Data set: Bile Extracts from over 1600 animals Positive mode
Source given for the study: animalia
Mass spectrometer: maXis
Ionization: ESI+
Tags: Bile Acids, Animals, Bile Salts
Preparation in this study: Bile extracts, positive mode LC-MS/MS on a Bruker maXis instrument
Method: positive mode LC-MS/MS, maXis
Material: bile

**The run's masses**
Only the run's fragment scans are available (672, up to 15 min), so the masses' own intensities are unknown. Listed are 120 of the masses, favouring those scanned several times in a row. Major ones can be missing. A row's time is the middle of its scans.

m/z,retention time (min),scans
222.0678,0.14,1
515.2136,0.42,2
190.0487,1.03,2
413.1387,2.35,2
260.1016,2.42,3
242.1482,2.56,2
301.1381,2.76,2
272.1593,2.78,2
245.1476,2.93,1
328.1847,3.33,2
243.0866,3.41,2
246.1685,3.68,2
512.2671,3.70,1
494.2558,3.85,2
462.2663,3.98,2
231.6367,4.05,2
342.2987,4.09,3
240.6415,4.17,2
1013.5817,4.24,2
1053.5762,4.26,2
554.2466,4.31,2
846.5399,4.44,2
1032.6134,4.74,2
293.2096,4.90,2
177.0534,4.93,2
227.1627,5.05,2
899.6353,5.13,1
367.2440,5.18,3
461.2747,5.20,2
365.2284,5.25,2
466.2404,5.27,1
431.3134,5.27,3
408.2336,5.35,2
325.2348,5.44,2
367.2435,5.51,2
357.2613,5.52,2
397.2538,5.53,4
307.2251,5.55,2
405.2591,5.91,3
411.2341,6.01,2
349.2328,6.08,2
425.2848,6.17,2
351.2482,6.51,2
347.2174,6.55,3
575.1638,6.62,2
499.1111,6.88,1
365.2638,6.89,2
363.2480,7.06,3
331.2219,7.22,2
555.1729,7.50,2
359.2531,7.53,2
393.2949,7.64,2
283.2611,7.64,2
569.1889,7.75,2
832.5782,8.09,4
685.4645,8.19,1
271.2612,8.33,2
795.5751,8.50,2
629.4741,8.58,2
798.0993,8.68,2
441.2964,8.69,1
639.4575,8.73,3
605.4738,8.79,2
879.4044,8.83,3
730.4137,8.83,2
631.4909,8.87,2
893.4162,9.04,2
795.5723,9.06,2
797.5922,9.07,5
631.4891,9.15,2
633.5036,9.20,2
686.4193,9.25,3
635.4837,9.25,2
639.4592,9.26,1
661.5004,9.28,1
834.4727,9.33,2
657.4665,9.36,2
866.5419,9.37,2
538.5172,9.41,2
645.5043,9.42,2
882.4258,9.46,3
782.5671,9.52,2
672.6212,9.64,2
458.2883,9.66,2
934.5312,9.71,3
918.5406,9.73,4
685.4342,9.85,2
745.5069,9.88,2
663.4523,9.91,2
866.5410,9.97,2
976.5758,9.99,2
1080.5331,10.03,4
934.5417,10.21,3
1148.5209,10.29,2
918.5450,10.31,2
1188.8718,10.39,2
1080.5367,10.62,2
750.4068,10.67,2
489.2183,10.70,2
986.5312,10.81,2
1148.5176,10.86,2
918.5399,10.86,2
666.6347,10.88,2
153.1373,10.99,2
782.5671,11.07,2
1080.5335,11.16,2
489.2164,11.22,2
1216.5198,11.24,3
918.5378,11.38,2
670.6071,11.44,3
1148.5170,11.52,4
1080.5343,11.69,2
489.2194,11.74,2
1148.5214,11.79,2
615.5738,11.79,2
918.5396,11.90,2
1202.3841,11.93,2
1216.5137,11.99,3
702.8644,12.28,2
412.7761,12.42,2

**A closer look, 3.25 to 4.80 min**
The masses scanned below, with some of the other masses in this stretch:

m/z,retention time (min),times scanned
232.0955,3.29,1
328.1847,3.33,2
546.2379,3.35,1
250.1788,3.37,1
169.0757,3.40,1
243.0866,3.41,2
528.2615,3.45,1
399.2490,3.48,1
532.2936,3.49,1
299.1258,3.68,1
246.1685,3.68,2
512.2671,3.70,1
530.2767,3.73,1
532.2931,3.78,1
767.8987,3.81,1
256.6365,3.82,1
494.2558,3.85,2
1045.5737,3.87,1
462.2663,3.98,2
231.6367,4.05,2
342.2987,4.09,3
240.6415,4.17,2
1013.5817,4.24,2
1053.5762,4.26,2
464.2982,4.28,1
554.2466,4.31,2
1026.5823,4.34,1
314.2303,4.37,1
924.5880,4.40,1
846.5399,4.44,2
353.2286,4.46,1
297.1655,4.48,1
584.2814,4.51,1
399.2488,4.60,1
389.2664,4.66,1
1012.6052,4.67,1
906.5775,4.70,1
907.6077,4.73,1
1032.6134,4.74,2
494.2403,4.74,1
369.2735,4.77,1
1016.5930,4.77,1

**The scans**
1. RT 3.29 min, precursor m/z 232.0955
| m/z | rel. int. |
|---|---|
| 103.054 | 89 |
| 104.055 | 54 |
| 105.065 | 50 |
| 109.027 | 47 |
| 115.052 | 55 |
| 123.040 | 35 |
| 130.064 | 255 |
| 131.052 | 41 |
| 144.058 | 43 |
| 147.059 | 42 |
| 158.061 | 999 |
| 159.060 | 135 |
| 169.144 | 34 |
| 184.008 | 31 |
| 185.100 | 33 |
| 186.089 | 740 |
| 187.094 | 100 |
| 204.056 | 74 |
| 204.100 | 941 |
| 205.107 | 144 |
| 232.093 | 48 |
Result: Losses from the precursor: CO to 204.100, CH2O2 to 186.089. Low-mass fragments fit 130.064 C9H8N+, 103.054 C8H7+. Possible markers: 130.064 (indole methylene). Formula: undetermined. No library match.

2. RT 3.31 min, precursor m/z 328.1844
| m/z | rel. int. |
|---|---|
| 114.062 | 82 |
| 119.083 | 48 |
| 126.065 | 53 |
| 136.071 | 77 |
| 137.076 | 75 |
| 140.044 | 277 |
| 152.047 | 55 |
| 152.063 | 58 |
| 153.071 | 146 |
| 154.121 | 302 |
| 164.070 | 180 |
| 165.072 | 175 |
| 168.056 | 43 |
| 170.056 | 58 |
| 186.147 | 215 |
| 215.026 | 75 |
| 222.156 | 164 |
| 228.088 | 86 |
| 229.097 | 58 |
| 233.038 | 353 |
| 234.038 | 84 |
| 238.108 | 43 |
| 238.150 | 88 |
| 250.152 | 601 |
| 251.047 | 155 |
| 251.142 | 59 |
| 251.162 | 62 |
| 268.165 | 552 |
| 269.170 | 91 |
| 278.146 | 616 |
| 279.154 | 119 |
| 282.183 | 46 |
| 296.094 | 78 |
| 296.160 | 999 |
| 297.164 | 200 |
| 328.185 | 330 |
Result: Formula candidates: C15H26N3O5+ 0.18. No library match.

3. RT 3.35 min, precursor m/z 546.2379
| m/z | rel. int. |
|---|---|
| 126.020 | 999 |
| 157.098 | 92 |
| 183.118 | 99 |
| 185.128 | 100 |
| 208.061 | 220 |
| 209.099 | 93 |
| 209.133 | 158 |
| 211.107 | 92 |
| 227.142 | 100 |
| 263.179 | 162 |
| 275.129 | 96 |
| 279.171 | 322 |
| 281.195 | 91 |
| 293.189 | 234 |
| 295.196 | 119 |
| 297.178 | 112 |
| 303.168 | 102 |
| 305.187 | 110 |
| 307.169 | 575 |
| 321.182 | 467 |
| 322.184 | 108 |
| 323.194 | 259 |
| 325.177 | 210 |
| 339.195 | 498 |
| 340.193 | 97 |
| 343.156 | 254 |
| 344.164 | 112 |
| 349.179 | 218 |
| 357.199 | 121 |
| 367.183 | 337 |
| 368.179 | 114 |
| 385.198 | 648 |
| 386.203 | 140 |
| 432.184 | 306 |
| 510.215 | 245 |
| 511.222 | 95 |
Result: Losses from the precursor: 2 H2O to 510.215, C8H13NO5 to 343.156. Formula: undetermined. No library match.

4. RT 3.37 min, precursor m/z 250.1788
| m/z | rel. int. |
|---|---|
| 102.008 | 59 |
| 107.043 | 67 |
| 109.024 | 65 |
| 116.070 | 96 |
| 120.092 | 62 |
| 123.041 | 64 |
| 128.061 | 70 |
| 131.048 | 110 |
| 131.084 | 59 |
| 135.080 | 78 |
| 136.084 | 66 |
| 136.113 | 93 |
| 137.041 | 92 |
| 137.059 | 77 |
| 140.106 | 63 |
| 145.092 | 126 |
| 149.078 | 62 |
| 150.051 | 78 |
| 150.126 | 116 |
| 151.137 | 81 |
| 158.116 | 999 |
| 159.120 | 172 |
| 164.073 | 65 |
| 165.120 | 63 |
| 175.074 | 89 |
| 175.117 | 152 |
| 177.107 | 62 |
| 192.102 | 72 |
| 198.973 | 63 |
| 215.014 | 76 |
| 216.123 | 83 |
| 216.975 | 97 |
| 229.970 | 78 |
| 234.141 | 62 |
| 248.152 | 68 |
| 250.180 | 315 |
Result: Ion C15H24NO2+, likely [M+H]+ of C15H23NO2; structure open. Confidence 0.81.
Peak assignments:
116.070 = C5H10NO2+ (C10H14 lost)
131.048 = C9H7O+
131.084 = C10H11+ (C5H13NO2 lost)
135.080 = C9H11O+ (C6H13NO lost)
137.059 = C8H9O2+ (C7H15N lost)
140.106 = C8H14NO+ (C7H10O lost)
150.126 = C10H16N+ (C5H8O2 lost)
158.116 = C8H16NO2+ (C7H8 lost)
192.102 = C11H14NO2+ (C4H10 lost)
250.180 = precursor

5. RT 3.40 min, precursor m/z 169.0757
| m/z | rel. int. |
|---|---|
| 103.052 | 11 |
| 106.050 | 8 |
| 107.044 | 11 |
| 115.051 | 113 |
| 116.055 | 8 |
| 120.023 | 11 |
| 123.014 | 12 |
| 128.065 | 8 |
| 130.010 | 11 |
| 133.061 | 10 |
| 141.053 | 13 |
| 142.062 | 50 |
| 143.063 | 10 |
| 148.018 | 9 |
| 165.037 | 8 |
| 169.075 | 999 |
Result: The ion is C11H9N2+. A better scan would help confirm this.

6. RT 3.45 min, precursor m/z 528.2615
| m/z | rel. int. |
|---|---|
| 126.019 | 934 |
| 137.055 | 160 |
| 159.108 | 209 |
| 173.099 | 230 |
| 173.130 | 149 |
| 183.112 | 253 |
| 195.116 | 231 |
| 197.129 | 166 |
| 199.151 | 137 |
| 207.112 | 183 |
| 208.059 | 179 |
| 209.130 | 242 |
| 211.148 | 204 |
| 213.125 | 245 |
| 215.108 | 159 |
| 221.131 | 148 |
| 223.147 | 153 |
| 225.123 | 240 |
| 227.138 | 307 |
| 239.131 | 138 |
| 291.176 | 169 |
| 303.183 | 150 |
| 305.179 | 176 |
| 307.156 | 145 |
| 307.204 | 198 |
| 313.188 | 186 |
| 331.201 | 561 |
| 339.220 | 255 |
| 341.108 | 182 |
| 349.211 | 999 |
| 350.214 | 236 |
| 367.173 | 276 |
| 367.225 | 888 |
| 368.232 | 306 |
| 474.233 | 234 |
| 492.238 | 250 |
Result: Best ion formula, uncertain: C26H42NO8S+. Confidence 0.54. Likely class: Steroids and steroid derivatives.
Peak assignments:
173.099 = C9H17OS+
173.130 = C13H17+
195.116 = C15H15+
199.151 = C12H23S+
208.059 = C10H10NO4+
209.130 = C16H17+
211.148 = C16H19+
213.125 = C15H17O+
215.108 = C11H19O2S+
221.131 = C17H17+
223.147 = C17H19+
239.131 = C10H23O4S+
291.176 = C18H27OS+
307.156 = C14H27O5S+
331.201 = C24H27O+
349.211 = C24H29O2+
492.238 = C26H38NO6S+ (2 H2O lost)

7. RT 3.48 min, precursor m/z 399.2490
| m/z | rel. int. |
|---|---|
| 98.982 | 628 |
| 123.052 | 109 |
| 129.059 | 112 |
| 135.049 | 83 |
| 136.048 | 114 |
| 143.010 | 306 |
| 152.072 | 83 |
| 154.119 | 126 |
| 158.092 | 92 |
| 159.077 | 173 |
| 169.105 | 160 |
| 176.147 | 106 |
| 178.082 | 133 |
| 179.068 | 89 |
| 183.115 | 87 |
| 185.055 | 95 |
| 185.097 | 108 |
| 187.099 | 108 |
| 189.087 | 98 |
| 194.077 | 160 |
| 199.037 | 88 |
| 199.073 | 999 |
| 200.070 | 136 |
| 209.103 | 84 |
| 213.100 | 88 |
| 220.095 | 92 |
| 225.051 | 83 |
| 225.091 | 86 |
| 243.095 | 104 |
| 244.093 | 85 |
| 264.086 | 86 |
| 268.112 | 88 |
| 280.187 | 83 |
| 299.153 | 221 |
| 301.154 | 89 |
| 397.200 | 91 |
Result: Best ion formula, uncertain: C18H40O7P+.

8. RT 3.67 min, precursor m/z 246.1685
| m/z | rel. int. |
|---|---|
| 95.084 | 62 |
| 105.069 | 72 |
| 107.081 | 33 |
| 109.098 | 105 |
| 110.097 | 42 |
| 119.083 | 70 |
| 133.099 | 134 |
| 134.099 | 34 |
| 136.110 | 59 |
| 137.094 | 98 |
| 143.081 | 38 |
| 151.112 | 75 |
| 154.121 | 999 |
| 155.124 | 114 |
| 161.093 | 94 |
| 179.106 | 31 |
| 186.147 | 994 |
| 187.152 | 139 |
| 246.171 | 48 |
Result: Best ion formula, uncertain: C12H24NO4+. A better scan would help confirm this. Confidence 0.64.
Peak assignments:
95.084 = C7H11+ (C5H13NO4 lost)
105.069 = C8H9+
136.110 = C9H14N+
154.121 = C9H16NO+ (C3H8O3 lost)
186.147 = C10H20NO2+ (C2H4O2 lost)
246.171 = precursor

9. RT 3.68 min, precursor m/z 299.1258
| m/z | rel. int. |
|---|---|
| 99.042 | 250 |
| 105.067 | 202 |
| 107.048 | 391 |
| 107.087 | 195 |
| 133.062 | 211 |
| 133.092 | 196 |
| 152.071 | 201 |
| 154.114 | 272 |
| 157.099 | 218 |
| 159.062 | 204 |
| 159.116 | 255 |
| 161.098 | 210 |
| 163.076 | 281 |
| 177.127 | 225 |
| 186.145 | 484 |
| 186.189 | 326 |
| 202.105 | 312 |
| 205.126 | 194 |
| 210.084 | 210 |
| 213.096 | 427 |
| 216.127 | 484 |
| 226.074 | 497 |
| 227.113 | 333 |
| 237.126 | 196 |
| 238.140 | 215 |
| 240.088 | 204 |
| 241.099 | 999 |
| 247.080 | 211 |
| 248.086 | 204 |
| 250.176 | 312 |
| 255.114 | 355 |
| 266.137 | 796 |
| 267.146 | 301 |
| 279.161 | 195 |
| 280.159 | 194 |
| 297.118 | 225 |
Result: The ion is C18H19O4+. A better scan would help confirm this. Some main peaks are unassigned, so the spectrum may be mixed.

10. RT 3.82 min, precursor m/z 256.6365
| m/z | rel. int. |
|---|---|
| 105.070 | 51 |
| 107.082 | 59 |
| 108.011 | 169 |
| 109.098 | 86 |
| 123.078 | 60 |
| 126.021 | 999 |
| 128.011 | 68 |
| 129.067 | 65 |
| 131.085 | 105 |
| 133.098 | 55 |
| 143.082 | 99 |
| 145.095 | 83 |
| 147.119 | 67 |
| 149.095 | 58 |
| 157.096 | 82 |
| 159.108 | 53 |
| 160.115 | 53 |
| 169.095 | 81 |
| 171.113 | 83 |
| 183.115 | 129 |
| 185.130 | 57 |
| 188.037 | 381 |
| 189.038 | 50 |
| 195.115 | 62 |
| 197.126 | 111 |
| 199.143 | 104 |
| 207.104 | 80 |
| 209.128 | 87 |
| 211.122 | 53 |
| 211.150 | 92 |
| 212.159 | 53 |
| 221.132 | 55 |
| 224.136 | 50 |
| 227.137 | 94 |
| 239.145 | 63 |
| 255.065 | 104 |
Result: Formula: undetermined. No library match.

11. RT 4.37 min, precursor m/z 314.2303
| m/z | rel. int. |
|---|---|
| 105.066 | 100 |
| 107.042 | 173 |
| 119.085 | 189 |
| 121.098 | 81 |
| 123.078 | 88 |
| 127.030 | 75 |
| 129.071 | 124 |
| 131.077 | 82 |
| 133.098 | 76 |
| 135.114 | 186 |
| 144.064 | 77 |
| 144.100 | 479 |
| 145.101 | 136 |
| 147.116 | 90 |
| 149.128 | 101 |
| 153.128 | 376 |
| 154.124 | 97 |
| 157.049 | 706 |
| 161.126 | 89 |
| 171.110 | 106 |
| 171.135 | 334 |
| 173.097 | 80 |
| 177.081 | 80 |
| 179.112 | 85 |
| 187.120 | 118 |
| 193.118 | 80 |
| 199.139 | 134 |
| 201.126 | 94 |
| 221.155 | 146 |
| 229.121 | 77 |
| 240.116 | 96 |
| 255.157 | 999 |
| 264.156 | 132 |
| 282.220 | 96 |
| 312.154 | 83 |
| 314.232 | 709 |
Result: Best ion formula, uncertain: C17H32NO4+. Confidence 0.76.
Peak assignments:
119.085 = C9H11+
144.064 = C6H10NO3+ (C11H22O lost)
144.100 = C7H14NO2+ (C10H18O2 lost)
147.116 = C11H15+
157.049 = C7H9O4+ (C10H23N lost)
201.126 = C14H17O+
255.157 = C14H23O4+ (C3H9N lost)
314.232 = precursor

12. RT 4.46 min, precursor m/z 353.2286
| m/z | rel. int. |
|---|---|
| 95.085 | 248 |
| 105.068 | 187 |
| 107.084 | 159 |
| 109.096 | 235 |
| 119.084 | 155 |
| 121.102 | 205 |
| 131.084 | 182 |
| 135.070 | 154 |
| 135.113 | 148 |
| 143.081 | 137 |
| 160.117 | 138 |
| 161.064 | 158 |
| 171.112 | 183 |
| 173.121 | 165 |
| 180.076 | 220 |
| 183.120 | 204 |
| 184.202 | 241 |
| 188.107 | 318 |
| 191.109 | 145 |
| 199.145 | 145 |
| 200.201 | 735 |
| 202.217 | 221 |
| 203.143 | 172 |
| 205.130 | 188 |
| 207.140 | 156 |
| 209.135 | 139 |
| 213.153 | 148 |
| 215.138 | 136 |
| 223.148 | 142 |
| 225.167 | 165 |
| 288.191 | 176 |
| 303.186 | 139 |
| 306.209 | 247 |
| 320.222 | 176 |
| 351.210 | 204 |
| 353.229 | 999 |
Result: Low-mass fragments fit 131.084 C10H11+, 121.102 C9H13+, 95.085 C7H11+. Formula: undetermined. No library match.

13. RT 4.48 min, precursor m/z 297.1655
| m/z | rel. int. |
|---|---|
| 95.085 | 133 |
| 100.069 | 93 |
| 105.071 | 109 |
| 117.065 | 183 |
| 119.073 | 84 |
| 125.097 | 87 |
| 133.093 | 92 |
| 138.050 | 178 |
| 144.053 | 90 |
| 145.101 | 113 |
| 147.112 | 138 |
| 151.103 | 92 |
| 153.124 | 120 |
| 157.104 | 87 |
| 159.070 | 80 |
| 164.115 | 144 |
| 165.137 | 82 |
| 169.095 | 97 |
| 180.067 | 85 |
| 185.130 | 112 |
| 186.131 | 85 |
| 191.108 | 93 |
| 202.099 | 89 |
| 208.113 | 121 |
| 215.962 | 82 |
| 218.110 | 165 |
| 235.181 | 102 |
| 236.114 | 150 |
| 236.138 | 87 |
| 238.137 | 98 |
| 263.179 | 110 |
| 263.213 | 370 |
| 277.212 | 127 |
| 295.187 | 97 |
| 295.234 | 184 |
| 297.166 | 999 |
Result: Losses from the precursor: H2S to 263.179. Low-mass fragments fit 145.101 C11H13+, 95.085 C7H11+. Formula: undetermined. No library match.

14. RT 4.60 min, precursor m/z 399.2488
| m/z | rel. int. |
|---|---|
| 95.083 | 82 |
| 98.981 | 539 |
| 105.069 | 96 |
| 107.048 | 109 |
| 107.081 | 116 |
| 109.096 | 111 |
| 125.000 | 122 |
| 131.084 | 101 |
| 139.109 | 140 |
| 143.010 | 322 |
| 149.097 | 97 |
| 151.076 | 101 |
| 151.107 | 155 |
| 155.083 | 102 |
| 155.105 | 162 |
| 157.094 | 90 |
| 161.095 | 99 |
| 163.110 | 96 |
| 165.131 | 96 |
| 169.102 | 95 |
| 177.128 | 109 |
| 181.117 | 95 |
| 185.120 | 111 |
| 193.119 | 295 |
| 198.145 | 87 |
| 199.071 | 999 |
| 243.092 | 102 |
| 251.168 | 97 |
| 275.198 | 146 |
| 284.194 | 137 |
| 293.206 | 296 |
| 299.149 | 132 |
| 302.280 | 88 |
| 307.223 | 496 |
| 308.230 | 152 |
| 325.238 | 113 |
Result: The ion is C18H40O7P+. A better scan would help confirm this.

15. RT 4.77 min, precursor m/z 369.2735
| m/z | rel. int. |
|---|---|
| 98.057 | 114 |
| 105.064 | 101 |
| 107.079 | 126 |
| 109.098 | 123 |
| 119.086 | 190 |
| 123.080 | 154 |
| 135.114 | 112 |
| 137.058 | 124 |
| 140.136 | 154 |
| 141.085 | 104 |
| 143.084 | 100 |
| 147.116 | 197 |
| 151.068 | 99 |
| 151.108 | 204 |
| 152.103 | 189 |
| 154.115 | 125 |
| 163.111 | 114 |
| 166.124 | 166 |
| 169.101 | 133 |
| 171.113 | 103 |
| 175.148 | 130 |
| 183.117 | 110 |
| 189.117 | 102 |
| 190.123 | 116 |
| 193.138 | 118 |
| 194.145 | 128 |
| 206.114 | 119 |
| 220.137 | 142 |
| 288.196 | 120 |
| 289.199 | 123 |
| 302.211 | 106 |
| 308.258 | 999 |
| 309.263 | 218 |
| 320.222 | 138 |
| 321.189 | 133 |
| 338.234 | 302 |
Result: Low-mass fragments fit 169.101 C13H13+, 147.116 C11H15+, 105.064 C3H9N2O2+. Formula: undetermined. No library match.

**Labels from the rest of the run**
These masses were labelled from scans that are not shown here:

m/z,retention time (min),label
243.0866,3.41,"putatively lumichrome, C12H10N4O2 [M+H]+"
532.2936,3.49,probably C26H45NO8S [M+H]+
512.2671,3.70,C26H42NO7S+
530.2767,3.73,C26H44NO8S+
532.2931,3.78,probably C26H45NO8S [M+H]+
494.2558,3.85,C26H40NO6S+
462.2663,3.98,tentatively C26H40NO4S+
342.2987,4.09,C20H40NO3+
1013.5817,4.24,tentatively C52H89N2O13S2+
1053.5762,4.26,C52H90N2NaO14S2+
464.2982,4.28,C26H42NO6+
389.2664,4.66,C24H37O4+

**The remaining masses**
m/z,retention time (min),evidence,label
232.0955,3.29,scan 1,unknown
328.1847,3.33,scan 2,unknown
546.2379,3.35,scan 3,unknown
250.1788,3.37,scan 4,probably C15H23NO2 [M+H]+
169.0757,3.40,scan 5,probably C11H9N2+
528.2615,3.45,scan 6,tentatively C26H42NO8S+
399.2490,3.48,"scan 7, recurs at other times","tentatively C18H40O7P+ (perhaps background, or a peak's tail)"
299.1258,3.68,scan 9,probably C18H19O4+ (the spectrum may be mixed)
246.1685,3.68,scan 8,tentatively C12H24NO4+
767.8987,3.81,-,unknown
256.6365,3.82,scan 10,unknown
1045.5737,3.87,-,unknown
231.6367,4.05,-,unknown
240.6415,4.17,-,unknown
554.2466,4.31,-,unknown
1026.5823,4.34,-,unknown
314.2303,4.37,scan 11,tentatively C17H32NO4+
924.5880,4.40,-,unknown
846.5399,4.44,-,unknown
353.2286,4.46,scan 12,unknown
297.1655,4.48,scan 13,unknown
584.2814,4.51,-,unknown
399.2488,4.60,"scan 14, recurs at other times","probably C18H40O7P+ (perhaps background, or a peak's tail)"
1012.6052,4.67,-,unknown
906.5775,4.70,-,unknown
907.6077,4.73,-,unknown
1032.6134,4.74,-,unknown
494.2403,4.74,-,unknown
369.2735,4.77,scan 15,unknown
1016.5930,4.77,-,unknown